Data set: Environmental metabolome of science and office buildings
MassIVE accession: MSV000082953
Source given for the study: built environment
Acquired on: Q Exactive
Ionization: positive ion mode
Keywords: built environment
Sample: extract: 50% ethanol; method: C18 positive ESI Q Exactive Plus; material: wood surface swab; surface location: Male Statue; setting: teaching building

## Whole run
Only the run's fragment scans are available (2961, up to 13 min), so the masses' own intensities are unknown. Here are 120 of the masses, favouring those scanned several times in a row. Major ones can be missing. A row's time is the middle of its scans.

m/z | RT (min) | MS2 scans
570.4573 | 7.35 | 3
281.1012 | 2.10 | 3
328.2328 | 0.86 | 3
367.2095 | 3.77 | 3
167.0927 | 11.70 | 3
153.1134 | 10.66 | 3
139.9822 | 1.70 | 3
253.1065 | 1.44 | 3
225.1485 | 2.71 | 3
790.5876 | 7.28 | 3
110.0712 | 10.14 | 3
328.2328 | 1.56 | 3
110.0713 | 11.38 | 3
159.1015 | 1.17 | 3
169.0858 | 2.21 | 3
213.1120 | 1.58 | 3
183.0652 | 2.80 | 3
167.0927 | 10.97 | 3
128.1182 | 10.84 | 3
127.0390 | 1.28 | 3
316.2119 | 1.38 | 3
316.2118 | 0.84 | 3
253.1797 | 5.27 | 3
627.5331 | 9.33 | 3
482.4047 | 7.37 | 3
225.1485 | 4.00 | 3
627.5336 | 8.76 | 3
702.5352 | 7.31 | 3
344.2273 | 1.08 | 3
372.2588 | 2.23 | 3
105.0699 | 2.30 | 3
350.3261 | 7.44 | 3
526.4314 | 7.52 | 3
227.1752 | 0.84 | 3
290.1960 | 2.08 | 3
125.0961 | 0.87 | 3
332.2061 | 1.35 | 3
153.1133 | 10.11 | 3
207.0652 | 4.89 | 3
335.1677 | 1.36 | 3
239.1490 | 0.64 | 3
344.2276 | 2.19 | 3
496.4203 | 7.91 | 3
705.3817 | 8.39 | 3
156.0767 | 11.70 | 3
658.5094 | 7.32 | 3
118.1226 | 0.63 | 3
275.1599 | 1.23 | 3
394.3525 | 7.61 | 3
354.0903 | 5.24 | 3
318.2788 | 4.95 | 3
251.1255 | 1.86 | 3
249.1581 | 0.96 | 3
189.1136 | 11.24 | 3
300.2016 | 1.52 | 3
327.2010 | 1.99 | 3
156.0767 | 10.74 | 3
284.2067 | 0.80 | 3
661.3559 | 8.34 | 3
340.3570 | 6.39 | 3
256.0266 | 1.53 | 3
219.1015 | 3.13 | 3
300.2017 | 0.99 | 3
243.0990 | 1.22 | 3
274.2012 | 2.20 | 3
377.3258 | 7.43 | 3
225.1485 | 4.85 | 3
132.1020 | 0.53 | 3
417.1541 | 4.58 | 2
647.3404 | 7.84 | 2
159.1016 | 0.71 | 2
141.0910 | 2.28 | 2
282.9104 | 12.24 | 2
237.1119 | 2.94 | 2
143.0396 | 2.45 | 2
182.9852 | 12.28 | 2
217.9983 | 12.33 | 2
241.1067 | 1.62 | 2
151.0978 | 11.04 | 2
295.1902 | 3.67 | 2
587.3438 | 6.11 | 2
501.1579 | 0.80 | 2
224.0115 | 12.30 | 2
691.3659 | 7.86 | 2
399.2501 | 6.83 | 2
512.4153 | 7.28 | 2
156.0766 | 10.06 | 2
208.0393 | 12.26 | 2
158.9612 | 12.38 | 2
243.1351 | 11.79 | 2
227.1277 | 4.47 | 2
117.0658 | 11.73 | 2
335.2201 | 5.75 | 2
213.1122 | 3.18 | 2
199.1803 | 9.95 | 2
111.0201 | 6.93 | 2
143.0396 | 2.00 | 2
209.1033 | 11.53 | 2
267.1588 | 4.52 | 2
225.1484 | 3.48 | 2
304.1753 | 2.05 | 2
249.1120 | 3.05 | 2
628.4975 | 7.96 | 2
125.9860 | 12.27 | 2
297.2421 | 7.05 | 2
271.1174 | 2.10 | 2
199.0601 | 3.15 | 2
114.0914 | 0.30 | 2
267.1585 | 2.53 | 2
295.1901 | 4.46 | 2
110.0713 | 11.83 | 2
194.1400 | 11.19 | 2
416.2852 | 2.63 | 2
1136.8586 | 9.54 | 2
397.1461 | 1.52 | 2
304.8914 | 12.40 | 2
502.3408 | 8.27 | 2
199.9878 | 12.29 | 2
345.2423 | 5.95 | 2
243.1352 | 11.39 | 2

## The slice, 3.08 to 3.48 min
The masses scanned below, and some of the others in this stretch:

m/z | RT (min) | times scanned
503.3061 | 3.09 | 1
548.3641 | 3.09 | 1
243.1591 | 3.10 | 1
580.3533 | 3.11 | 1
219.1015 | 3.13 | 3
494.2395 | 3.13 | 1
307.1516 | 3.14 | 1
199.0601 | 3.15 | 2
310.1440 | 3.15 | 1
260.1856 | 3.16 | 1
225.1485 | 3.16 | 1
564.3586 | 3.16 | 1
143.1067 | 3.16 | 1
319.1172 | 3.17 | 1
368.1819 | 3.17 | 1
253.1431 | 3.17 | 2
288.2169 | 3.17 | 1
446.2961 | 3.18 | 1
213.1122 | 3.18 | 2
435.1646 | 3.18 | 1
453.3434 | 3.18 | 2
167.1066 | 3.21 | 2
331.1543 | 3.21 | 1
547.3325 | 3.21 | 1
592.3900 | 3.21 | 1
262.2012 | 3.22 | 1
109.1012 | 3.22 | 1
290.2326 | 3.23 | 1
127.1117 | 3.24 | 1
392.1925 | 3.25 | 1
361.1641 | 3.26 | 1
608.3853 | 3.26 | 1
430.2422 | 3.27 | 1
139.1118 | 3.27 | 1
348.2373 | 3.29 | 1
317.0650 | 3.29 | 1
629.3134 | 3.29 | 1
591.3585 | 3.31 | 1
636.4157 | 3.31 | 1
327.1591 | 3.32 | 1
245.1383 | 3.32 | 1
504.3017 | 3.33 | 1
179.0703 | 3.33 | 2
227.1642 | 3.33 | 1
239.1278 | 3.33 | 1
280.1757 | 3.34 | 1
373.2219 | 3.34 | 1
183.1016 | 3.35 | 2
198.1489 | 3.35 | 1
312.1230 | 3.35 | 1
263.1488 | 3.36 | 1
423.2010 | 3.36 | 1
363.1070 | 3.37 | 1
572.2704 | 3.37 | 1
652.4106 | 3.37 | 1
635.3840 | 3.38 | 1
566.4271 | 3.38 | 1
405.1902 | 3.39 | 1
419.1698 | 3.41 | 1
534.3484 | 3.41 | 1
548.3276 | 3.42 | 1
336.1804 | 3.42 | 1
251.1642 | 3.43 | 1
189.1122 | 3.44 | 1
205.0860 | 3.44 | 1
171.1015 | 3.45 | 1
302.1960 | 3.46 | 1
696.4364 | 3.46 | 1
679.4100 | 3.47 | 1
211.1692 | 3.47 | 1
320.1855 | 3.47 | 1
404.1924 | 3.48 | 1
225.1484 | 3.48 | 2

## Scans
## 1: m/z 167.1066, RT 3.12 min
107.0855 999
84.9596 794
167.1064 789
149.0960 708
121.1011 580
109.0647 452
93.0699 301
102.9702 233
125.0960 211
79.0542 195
The ion is C10H15O2+.
Annotated peaks: 167.1064 C10H15O2+ precursor; 149.0960 C10H13O+; 125.0960 C8H13O+; 121.1011 C9H13+; 109.0647 C7H9O+; 107.0855 C8H11+; 93.0699 C7H9+; 79.0542 C6H7+

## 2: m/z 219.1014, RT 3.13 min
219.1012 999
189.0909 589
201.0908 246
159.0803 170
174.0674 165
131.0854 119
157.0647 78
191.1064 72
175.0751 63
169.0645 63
The ion is C13H15O3+.
Annotated peaks: 219.1012 C13H15O3+ precursor; 201.0908 C13H13O2+; 191.1064 C12H15O2+; 189.0909 C12H13O2+; 175.0751 C11H11O2+; 174.0674 C11H10O2+•; 169.0645 C12H9O+; 159.0803 C11H11O+; 157.0647 C11H9O+; 131.0854 C10H11+

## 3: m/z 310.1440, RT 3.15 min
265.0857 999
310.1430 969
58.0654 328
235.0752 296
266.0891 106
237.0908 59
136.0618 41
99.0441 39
Mass differences fit C2H7N to 265.0857. Ranked ion formulas (unconfirmed): C19H20NO3+ 0.77. Under C19H20NO3+: assigned ions: 265.0857 C17H13O3+, 237.0908 C16H13O2+, 235.0752 C16H11O2+, 58.0654 C3H8N+.

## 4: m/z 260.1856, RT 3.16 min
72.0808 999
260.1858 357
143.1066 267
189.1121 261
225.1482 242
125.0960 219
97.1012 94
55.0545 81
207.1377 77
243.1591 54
The ion is C13H26NO4+.
Annotated peaks: 260.1858 C13H26NO4+ precursor; 243.1591 C13H23O4+; 225.1482 C13H21O3+; 207.1377 C13H19O2+; 189.1121 C9H17O4+; 143.1066 C8H15O2+; 125.0960 C8H13O+; 97.1012 C7H13+; 72.0808 C4H10N+; 55.0545 C4H7+

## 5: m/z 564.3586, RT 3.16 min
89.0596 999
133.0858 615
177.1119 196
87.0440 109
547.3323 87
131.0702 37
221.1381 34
[M+NH4]+, C24H50O13, C(COCCOCCOCCOCCOCCOCCOCCOCCO)OCCOCCOCCO, dodecaethylene glycol [level 2]. (Organooxygen compounds).
Annotated peaks: 547.3323 C24H51O13+; 221.1381 C10H21O5+ (*CCOCCOCCOCCOCCO); 177.1119 C8H17O4+ (*CCOCCOCCOCCO); 133.0858 C6H13O3+ (*CCOCCOCCO); 131.0702 C6H11O3+; 89.0596 C4H9O2+ (*CCOCCO); 87.0440 C4H7O2+

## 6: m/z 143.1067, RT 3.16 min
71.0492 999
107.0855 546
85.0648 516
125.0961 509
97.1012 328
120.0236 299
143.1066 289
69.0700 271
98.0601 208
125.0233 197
The ion is C8H15O2+. May be an in-source fragment.
Annotated peaks: 143.1066 C8H15O2+ precursor; 125.0961 C8H13O+; 107.0855 C8H11+; 97.1012 C7H13+; 85.0648 C5H9O+; 71.0492 C4H7O+; 69.0700 C5H9+

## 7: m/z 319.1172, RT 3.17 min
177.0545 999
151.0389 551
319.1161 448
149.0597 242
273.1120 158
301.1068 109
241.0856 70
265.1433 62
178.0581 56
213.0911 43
Likely formula C17H18O6 ([M+H]+, ion C17H19O6+).
Structure candidates for C17H18O6 [M+H]+, most likely first: COc1cc(C(=O)C(CO)c2ccc(O)c(OC)c2)ccc1O, p=0.41; Erone, COc1cc(C(=O)C(CO)Oc2ccccc2OC)ccc1O, p=0.18; COc1ccc(C(=O)C(O)Cc2ccc(O)c(OC)c2)c(O)c1, p=0.07; COc1ccc(O)c(C(=O)C(CO)c2ccc(OC)c(O)c2)c1, p=0.04; something else, p=0.30
Annotated peaks: 319.1161 C17H19O6+ precursor; 301.1068 C17H17O5+; 273.1120 C16H17O4+; 241.0856 C15H13O3+; 213.0911 C14H13O2+; 177.0545 C10H9O3+; 151.0389 C8H7O3+; 149.0597 C9H9O2+

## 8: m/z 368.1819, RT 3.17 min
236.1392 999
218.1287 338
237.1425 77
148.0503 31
Likely formula C17H25N3O6 ([M+H]+, ion C17H26N3O6+). Class: Pyrimidine nucleosides.
Structure candidates for C17H25N3O6 [M+H]+, most likely first: CCCCCC(O)c1cnc2ccn(C3OC(CO)C(O)C3O)c(=O)n12 (in silico), p=0.15; something else, p=0.85
Annotated peaks: 236.1392 C12H18N3O2+; 218.1287 C12H16N3O+

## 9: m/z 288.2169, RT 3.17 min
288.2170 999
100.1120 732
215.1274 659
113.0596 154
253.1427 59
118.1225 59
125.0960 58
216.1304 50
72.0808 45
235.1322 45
The ion is C15H30NO4+. Class: Fatty Acyls.
Annotated peaks: 288.2170 C15H30NO4+ precursor; 215.1274 C11H19O4+; 125.0960 C8H13O+; 118.1225 C6H16NO+; 113.0596 C6H9O2+; 100.1120 C6H14N+; 72.0808 C4H10N+

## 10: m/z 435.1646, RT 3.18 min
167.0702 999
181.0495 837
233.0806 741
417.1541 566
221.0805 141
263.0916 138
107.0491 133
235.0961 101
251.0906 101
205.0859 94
Likely formula C22H26O9 ([M+H]+, ion C22H27O9+). Class: Furanoid lignans.
Structure candidates for C22H26O9 [M+H]+, most likely first: Ciwujiatone, COc1cc(C(=O)C2COC(c3cc(OC)c(O)c(OC)c3)C2CO)cc(OC)c1O, p=0.45; COc1cc(C2OCC3C2COC3(O)c2cc(OC)c(O)c(OC)c2)cc(OC)c1O (in silico), p=0.03; something else, p=0.52
Annotated peaks: 417.1541 C22H25O8+; 263.0916 C14H15O5+; 251.0906 C13H15O5+; 235.0961 C13H15O4+; 233.0806 C13H13O4+; 221.0805 C12H13O4+; 205.0859 C12H13O3+; 181.0495 C9H9O4+; 167.0702 C9H11O3+; 107.0491 C7H7O+

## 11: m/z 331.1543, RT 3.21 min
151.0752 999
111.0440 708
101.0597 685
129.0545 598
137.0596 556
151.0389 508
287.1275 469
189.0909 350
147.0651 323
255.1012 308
The ion is C19H23O5+.
Annotated peaks: 287.1275 C17H19O4+; 255.1012 C16H15O3+; 189.0909 C12H13O2+; 151.0752 C9H11O2+; 151.0389 C8H7O3+; 147.0651 C6H11O4+; 137.0596 C8H9O2+; 129.0545 C6H9O3+; 111.0440 C6H7O2+; 101.0597 C5H9O2+

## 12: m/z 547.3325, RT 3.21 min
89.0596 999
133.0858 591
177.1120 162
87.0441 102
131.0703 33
Elutes with scan 5, and together they fit one molecule, C24H50O13, as [M+NH4]+ there and [M+H]+ here. Likely dodecaethylene glycol, OCCOCCOCCOCCOCCOCCOCCOCCOCCOCCOCCOCCO (C24H50O13, [M+H]+). Class: Organooxygen compounds.
Structure candidates for C24H50O13 [M+H]+, most likely first: dodecaethylene glycol, OCCOCCOCCOCCOCCOCCOCCOCCOCCOCCOCCOCCO, p=0.84; something else, p=0.16
Annotated peaks: 177.1120 C8H17O4+ (*CCOCCOCCOCCO); 133.0858 C6H13O3+ (*CCOCCOCCO); 89.0596 C4H9O2+ (*CCOCCO); 87.0441 C4H7O2+

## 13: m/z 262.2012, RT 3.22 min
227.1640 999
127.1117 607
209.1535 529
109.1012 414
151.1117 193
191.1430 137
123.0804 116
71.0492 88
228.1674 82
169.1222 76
Likely formula C13H24O4 ([M+NH4]+, ion C13H28NO4+).
Structure candidates for C13H24O4 [M+NH4]+, most likely first: CC(=O)CCC(O)C1(C)CCC(C(C)(C)O)O1, p=0.11; something else, p=0.89
Annotated peaks: 227.1640 C13H23O3+; 209.1535 C13H21O2+; 191.1430 C13H19O+; 169.1222 C10H17O2+; 151.1117 C10H15O+; 127.1117 C8H15O+; 123.0804 C8H11O+; 109.1012 C8H13+; 71.0492 C4H7O+

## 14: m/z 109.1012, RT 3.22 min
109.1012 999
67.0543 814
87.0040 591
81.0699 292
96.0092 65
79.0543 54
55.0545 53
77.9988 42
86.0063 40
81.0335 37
The ion is C8H13+. May be an in-source fragment.
Annotated peaks: 109.1012 C8H13+ precursor; 81.0699 C6H9+; 79.0543 C6H7+; 67.0543 C5H7+; 55.0545 C4H7+

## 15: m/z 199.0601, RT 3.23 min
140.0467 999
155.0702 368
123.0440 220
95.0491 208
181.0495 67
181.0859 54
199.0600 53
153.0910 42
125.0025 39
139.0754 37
Likely formula C9H10O5 ([M+H]+, ion C9H11O5+). Class: Benzene and substituted derivatives.
Annotated peaks: 199.0600 C9H11O5+ precursor; 181.0495 C9H9O4+; 155.0702 C8H11O3+; 140.0467 C7H8O3+•; 123.0440 C7H7O2+; 95.0491 C6H7O+

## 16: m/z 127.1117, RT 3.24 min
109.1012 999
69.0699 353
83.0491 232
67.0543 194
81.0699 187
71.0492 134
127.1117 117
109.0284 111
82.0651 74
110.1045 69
The ion is C8H15O+.
Annotated peaks: 127.1117 C8H15O+ precursor; 109.1012 C8H13+; 83.0491 C5H7O+; 81.0699 C6H9+; 71.0492 C4H7O+; 69.0699 C5H9+; 67.0543 C5H7+

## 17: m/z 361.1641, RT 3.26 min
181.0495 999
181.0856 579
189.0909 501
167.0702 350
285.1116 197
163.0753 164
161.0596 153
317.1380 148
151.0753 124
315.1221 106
The ion is C20H25O6+.
Annotated peaks: 317.1380 C18H21O5+; 315.1221 C18H19O5+; 285.1116 C17H17O4+; 189.0909 C12H13O2+; 181.0856 C10H13O3+; 181.0495 C9H9O4+; 167.0702 C9H11O3+; 163.0753 C10H11O2+; 161.0596 C10H9O2+; 151.0753 C9H11O2+

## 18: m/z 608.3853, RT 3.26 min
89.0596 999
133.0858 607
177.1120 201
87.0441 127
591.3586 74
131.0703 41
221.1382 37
Neutral formula C26H54O14 ([M+NH4]+); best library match HO-PEG13-OH, SMILES OCCOCCOCCOCCOCCOCCOCCOCCOCCOCCOCCOCCOCCO.
Annotated peaks: 221.1382 C10H21O5+ (*CCOCCOCCOCCOCCO); 177.1120 C8H17O4+ (*CCOCCOCCOCCO); 133.0858 C6H13O3+ (*CCOCCOCCO); 89.0596 C4H9O2+ (*CCOCCO); 87.0441 C4H7O2+

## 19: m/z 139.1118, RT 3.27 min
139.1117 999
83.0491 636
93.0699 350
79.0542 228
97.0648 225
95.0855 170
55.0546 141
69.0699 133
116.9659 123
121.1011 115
The ion is C9H15O+.
Annotated peaks: 139.1117 C9H15O+ precursor; 121.1011 C9H13+; 97.0648 C6H9O+; 95.0855 C7H11+; 93.0699 C7H9+; 83.0491 C5H7O+; 79.0542 C6H7+; 69.0699 C5H9+; 55.0546 C4H7+

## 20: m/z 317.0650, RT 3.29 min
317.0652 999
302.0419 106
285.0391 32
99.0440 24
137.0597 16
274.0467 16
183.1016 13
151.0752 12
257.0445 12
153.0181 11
The ion is C16H13O7+.
Annotated peaks: 317.0652 C16H13O7+ precursor; 302.0419 C15H10O7+•; 285.0391 C15H9O6+; 274.0467 C14H10O6+•; 257.0445 C14H9O5+; 153.0181 C7H5O4+; 137.0597 C8H9O2+; 99.0440 C5H7O2+

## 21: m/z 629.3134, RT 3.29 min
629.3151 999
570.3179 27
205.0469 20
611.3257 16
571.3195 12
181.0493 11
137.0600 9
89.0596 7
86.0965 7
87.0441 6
Elutes with scan 18, and the two masses fit one molecule, C26H54O14, as [M+NH4]+ there and [M+K]+ here. Without that clue: Small ions: 137.0600 C8H9O2+, 89.0596 C4H9O2+, 87.0441 C4H7O2+, 86.0965 C5H12N+.

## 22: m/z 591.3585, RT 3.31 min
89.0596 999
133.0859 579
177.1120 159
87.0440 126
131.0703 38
Comes out with scan 18, and the two masses fit one molecule, C26H54O14, as [M+NH4]+ there and [M+H]+ here. [M+H]+, C26H54O14, O(CCO)CCOCCOCCOCCOCCOCCOCCOCCOCCOCCOCCOCCO, HO-PEG13-OH [level 2].
Annotated peaks: 177.1120 C8H17O4+ (*CCOCCOCCOCCO); 133.0859 C6H13O3+ (*CCOCCOCCO); 131.0703 C6H11O3+; 89.0596 C4H9O2+ (*CCOCCO); 87.0440 C4H7O2+

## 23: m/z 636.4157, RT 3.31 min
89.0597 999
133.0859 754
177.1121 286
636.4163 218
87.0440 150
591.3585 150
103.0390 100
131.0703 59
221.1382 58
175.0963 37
Likely formula C28H58O14 ([M+NH4]+, ion C28H62NO14+). Class: Organooxygen compounds.
Structure candidates for C28H58O14 [M+NH4]+, most likely first: CCOCCOCCOCCOCCOCCOCCOCCOCCOCCOCCOCCOCCOCCO, p=0.19; OCCOCCOCCOCCOCCOCCOCCCCOCCOCCOCCOCCOCCOCCO (in silico), p=0.13; something else, p=0.68
Annotated peaks: 636.4163 C28H62NO14+ precursor; 591.3585 C26H55O14+; 221.1382 C10H21O5+; 177.1121 C8H17O4+; 133.0859 C6H13O3+; 131.0703 C6H11O3+; 103.0390 C4H7O3+; 89.0597 C4H9O2+; 87.0440 C4H7O2+

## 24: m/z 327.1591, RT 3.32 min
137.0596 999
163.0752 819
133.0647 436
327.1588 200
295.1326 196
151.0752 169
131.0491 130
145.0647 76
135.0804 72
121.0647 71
The ion is C20H23O4+.
Annotated peaks: 327.1588 C20H23O4+ precursor; 295.1326 C19H19O3+; 163.0752 C10H11O2+; 151.0752 C9H11O2+; 145.0647 C10H9O+; 137.0596 C8H9O2+; 135.0804 C9H11O+; 133.0647 C9H9O+; 131.0491 C9H7O+; 121.0647 C8H9O+

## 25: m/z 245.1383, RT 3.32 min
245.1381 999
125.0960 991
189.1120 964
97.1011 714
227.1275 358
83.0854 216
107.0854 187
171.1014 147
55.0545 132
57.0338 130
The ion is C12H21O5+.
Annotated peaks: 245.1381 C12H21O5+ precursor; 227.1275 C12H19O4+; 189.1120 C9H17O4+; 171.1014 C9H15O3+; 125.0960 C8H13O+; 107.0854 C8H11+; 97.1011 C7H13+; 83.0854 C6H11+; 57.0338 C3H5O+; 55.0545 C4H7+

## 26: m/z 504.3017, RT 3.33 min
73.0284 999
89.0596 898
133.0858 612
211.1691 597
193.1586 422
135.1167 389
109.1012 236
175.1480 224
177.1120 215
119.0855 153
Tentative composition C21H46NO12+.
Structure candidates for C21H42O12 [M+NH4]+, most likely first: O=C(O)CCOCCOCCOCCOCCOCCOCCOCCOCCOCCO, p=0.12; COC(=O)COCCOCCOCCOCCOCCOCCOCCOCCOCCO, p=0.07; O=COCCOCCOCCOCCOCCOCCOCCOCCOCCOCCO (in silico), p=0.06; something else, p=0.75
Annotated peaks: 211.1691 C13H23O2+; 193.1586 C13H21O+; 177.1120 C8H17O4+; 175.1480 C13H19+; 135.1167 C10H15+; 133.0858 C6H13O3+; 119.0855 C9H11+; 109.1012 C8H13+; 89.0596 C4H9O2+; 73.0284 C3H5O2+

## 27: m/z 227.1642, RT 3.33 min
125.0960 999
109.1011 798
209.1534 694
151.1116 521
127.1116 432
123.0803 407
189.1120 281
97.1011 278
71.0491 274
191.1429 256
Likely formula C13H22O3 ([M+H]+, ion C13H23O3+).
Structure candidates for C13H22O3 [M+H]+, most likely first: 6,6-dimethyl-2,5,10-undecanetrione, CC(=O)CCCC(C)(C)C(=O)CCC(C)=O, p=0.16; something else, p=0.84
Annotated peaks: 209.1534 C13H21O2+; 191.1429 C13H19O+; 151.1116 C10H15O+; 127.1116 C8H15O+; 125.0960 C8H13O+; 123.0803 C8H11O+; 109.1011 C8H13+; 97.1011 C7H13+; 71.0491 C4H7O+

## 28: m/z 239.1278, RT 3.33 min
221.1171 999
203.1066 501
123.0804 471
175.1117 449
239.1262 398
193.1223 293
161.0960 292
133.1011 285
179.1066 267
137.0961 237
Likely formula C13H18O4 ([M+H]+, ion C13H19O4+).
Annotated peaks: 239.1262 C13H19O4+ precursor; 221.1171 C13H17O3+; 203.1066 C13H15O2+; 193.1223 C12H17O2+; 179.1066 C11H15O2+; 175.1117 C12H15O+; 161.0960 C11H13O+; 137.0961 C9H13O+; 133.1011 C10H13+; 123.0804 C8H11O+

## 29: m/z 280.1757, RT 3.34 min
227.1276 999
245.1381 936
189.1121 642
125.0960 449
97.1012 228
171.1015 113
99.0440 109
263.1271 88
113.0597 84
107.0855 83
Likely formula C12H22O6 ([M+NH4]+, ion C12H26NO6+).
Annotated peaks: 245.1381 C12H21O5+; 227.1276 C12H19O4+; 189.1121 C9H17O4+; 171.1015 C9H15O3+; 125.0960 C8H13O+; 113.0597 C6H9O2+; 107.0855 C8H11+; 99.0440 C5H7O2+; 97.1012 C7H13+

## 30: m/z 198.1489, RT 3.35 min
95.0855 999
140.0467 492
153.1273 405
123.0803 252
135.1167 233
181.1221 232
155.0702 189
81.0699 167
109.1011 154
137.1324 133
The ion is C11H20NO2+.
Annotated peaks: 181.1221 C11H17O2+; 153.1273 C10H17O+; 137.1324 C10H17+; 135.1167 C10H15+; 123.0803 C8H11O+; 109.1011 C8H13+; 95.0855 C7H11+; 81.0699 C6H9+

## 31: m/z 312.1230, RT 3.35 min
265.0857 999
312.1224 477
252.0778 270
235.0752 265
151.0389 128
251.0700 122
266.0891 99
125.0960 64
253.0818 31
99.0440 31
The ion is C18H18NO4+.
Annotated peaks: 312.1224 C18H18NO4+ precursor; 265.0857 C17H13O3+; 252.0778 C16H12O3+•; 251.0700 C16H11O3+; 235.0752 C16H11O2+; 151.0389 C8H7O3+; 125.0960 C8H13O+

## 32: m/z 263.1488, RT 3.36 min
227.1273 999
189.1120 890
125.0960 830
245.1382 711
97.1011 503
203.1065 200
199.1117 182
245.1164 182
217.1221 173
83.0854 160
Appears at about the same time as scan 29, and the two masses fit one molecule, C12H22O6, as [M+NH4]+ there and [M+H]+ here. Probably MG 9:1;O2, C12H22O6, as [M+H]+.
Annotated peaks: 245.1382 C12H21O5+; 227.1273 C12H19O4+; 189.1120 C9H17O4+; 125.0960 C8H13O+; 97.1011 C7H13+; 83.0854 C6H11+

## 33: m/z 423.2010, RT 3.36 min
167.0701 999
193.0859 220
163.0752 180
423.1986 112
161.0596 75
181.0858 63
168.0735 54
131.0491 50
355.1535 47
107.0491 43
Tentatively 5,5'-Dimethoxysecoisolariciresinol, COc1cc(CC(CO)C(CO)Cc2cc(OC)c(O)c(OC)c2)cc(OC)c1O (C22H30O8, [M+H]+). Class: Dibenzylbutane lignans.
Structure candidates for C22H30O8 [M+H]+, most likely first: 5,5'-Dimethoxysecoisolariciresinol, COc1cc(CC(CO)C(CO)Cc2cc(OC)c(O)c(OC)c2)cc(OC)c1O, p=0.56; COc1cc(CC(O)C(O)CC(O)CCc2cc(OC)c(O)c(OC)c2)ccc1O, p=0.04; something else, p=0.40
Annotated peaks: 423.1986 C22H31O8+ precursor; 355.1535 C21H23O5+; 193.0859 C11H13O3+; 181.0858 C10H13O3+; 167.0701 C9H11O3+; 163.0752 C10H11O2+; 161.0596 C10H9O2+; 131.0491 C9H7O+; 107.0491 C7H7O+

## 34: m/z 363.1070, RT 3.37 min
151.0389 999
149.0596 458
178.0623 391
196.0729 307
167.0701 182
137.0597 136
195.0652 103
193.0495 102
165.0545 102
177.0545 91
Likely formula C18H18O8 ([M+H]+, ion C18H19O8+).
Structure candidates for C18H18O8 [M+H]+, most likely first: COc1cc(C(=O)C(CO)Oc2ccc(C(=O)O)cc2OC)ccc1O (in silico), p=0.18; something else, p=0.82
Annotated peaks: 196.0729 C10H12O4+•; 195.0652 C10H11O4+; 193.0495 C10H9O4+; 178.0623 C10H10O3+•; 177.0545 C10H9O3+; 167.0701 C9H11O3+; 165.0545 C9H9O3+; 151.0389 C8H7O3+; 149.0596 C9H9O2+; 137.0597 C8H9O2+

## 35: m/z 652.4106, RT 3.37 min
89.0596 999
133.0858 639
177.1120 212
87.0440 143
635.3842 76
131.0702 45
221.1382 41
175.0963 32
Formula C28H58O15, ion [M+NH4]+. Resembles HO-PEG14-OH (O(CCOCCOCCOCCOCCO)CCOCCOCCOCCOCCOCCOCCOCCOCCO) but not peak for peak; possibly an isomer.
Annotated peaks: 221.1382 C10H21O5+; 177.1120 C8H17O4+; 175.0963 C8H15O4+; 133.0858 C6H13O3+; 131.0702 C6H11O3+; 89.0596 C4H9O2+; 87.0440 C4H7O2+

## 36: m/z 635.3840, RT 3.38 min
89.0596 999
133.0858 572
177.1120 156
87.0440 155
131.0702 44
Appears at about the same time as scan 35, and the two masses fit one molecule, C28H58O15, as [M+NH4]+ there and [M+H]+ here. Likely HO-PEG14-OH, OCCOCCOCCOCCOCCOCCOCCOCCOCCOCCOCCOCCOCCOCCO (C28H58O15, [M+H]+). Class: Organooxygen compounds.
Structure candidates for C28H58O15 [M+H]+, most likely first: HO-PEG14-OH, OCCOCCOCCOCCOCCOCCOCCOCCOCCOCCOCCOCCOCCOCCO, p=0.83; something else, p=0.17
Annotated peaks: 177.1120 C8H17O4+ (*CCOCCOCCOCCO); 133.0858 C6H13O3+ (*CCOCCOCCO); 131.0702 C6H11O3+; 89.0596 C4H9O2+ (*CCOCCO); 87.0440 C4H7O2+

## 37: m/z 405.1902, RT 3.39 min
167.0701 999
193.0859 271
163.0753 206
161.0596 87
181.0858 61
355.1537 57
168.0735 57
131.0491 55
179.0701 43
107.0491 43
Elutes with scan 33, and the two masses fit one molecule, C22H30O8, as [M+H]+ there and [M+H-H2O]+ here. So this ion is probably C22H29O7+.
Annotated peaks: 355.1537 C21H23O5+; 193.0859 C11H13O3+; 181.0858 C10H13O3+; 179.0701 C10H11O3+; 167.0701 C9H11O3+; 163.0753 C10H11O2+; 161.0596 C10H9O2+; 131.0491 C9H7O+; 107.0491 C7H7O+

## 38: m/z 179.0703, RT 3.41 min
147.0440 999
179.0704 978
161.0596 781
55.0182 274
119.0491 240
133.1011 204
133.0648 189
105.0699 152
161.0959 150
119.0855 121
Likely formula C10H10O3 ([M+H]+, ion C10H11O3+).
Annotated peaks: 179.0704 C10H11O3+ precursor; 161.0596 C10H9O2+; 147.0440 C9H7O2+; 133.0648 C9H9O+; 119.0491 C8H7O+; 105.0699 C8H9+; 55.0182 C3H3O+

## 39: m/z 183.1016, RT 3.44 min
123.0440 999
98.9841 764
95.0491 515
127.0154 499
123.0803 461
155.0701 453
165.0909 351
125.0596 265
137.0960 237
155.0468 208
The ion is C10H15O3+.
Annotated peaks: 165.0909 C10H13O2+; 155.0701 C8H11O3+; 137.0960 C9H13O+; 125.0596 C7H9O2+; 123.0803 C8H11O+; 123.0440 C7H7O2+; 95.0491 C6H7O+

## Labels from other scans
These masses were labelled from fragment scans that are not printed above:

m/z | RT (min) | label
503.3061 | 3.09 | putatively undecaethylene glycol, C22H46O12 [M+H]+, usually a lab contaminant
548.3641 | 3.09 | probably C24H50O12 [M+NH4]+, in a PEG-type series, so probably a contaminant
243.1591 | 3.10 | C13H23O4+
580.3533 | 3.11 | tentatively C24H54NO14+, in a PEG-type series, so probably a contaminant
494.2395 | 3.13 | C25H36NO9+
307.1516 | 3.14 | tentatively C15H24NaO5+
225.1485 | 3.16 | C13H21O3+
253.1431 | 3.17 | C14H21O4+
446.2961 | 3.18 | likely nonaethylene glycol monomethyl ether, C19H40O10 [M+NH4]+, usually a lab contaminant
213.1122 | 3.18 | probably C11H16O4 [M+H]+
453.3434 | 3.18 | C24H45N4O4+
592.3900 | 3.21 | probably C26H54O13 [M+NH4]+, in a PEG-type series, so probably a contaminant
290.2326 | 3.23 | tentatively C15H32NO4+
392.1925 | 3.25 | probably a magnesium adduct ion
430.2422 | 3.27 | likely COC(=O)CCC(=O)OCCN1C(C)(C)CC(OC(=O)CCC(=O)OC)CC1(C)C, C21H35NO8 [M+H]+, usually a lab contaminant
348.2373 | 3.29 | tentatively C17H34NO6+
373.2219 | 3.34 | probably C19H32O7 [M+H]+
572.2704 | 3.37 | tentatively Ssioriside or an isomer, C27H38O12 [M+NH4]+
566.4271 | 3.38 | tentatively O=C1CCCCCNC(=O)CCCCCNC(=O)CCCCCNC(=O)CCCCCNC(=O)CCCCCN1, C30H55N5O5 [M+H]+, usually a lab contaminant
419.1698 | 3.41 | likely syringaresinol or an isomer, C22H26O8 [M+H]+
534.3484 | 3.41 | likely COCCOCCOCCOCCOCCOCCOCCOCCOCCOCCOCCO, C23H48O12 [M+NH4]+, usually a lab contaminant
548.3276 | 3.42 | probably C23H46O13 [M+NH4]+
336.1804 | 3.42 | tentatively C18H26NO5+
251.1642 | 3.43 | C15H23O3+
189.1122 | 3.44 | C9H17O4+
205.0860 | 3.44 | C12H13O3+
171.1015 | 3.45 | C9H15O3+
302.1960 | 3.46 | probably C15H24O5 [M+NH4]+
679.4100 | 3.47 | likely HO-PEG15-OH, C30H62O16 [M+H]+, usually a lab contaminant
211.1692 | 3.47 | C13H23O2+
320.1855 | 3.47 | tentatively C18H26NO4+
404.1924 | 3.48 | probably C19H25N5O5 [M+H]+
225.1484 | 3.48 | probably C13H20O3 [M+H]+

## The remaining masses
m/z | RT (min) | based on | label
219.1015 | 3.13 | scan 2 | C13H15O3+
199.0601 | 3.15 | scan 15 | probably C9H10O5 [M+H]+
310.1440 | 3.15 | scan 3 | unknown
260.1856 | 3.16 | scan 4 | C13H26NO4+
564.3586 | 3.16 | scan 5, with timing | probably [M+NH4]+ of the molecule that gives 547.3325 (likely dodecaethylene glycol), usually a lab contaminant
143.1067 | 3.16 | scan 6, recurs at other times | C8H15O2+ (perhaps background, or a peak's tail)
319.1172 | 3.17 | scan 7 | probably C17H18O6 [M+H]+
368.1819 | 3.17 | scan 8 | probably C17H25N3O6 [M+H]+
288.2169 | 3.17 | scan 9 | C15H30NO4+
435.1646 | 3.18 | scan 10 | probably C22H26O9 [M+H]+
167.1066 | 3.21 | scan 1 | C10H15O2+
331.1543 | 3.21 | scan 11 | C19H23O5+
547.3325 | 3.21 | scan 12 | likely dodecaethylene glycol, C24H50O13 [M+H]+, usually a lab contaminant
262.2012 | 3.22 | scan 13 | probably C13H24O4 [M+NH4]+
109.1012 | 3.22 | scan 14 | C8H13+
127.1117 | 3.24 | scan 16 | C8H15O+
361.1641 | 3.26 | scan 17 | C20H25O6+
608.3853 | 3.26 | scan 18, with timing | probably [M+NH4]+ of the molecule that gives 591.3585 (putatively HO-PEG13-OH), usually a lab contaminant
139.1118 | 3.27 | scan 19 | C9H15O+
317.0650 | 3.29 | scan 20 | C16H13O7+
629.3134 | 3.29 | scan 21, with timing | probably [M+K]+ of the molecule that gives 591.3585 (putatively HO-PEG13-OH), usually a lab contaminant
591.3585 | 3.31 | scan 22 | putatively HO-PEG13-OH, C26H54O14 [M+H]+, usually a lab contaminant
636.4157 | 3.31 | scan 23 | probably C28H58O14 [M+NH4]+, in a PEG-type series, so probably a contaminant
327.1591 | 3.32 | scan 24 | C20H23O4+
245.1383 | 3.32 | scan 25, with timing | probably [M+H-H2O]+ of the molecule that gives 263.1488 (likely MG 9:1;O2)
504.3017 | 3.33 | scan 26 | tentatively C21H46NO12+
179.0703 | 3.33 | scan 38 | probably C10H10O3 [M+H]+
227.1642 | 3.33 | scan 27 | probably C13H22O3 [M+H]+
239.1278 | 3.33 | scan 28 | probably C13H18O4 [M+H]+
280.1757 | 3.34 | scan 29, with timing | probably [M+NH4]+ of the molecule that gives 263.1488 (likely MG 9:1;O2)
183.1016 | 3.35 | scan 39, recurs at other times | C10H15O3+ (perhaps background, or a peak's tail)
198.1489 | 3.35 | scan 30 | C11H20NO2+
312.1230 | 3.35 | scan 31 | C18H18NO4+
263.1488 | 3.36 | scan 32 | likely MG 9:1;O2, C12H22O6 [M+H]+
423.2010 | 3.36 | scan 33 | tentatively 5,5'-Dimethoxysecoisolariciresinol, C22H30O8 [M+H]+
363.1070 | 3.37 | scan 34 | probably C18H18O8 [M+H]+
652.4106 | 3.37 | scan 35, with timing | probably [M+NH4]+ of the molecule that gives 635.3840 (likely HO-PEG14-OH), usually a lab contaminant
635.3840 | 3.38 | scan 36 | likely HO-PEG14-OH, C28H58O15 [M+H]+, usually a lab contaminant
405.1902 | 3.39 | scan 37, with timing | probably [M+H-H2O]+ of the molecule that gives 423.2010 (tentatively 5,5'-Dimethoxysecoisolariciresinol)
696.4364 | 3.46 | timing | probably [M+NH4]+ of the molecule that gives 679.4100 (likely HO-PEG15-OH), usually a lab contaminant

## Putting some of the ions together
- At 3.21 min, 2 masses probably come from one molecule, likely dodecaethylene glycol (C24H50O13), usually a lab contaminant: 547.3325 [M+H]+ and 564.3586 [M+NH4]+.
- At 3.31 min, 3 masses probably come from one molecule, putatively HO-PEG13-OH (C26H54O14), usually a lab contaminant: 591.3585 [M+H]+, 608.3853 [M+NH4]+ and 629.3134 [M+K]+.
- At 3.36 min, 3 masses probably come from one molecule, likely MG 9:1;O2 (C12H22O6): 263.1488 [M+H]+, 280.1757 [M+NH4]+ and 245.1383 [M+H-H2O]+.
- At 3.36 min, 2 masses probably come from one molecule, tentatively 5,5'-Dimethoxysecoisolariciresinol (C22H30O8): 423.2010 [M+H]+ and 405.1902 [M+H-H2O]+.
- At 3.38 min, 2 masses probably come from one molecule, likely HO-PEG14-OH (C28H58O15), usually a lab contaminant: 635.3840 [M+H]+ and 652.4106 [M+NH4]+.
- At 3.47 min, 2 masses probably come from one molecule, likely HO-PEG15-OH (C30H62O16), usually a lab contaminant: 679.4100 [M+H]+ and 696.4364 [M+NH4]+.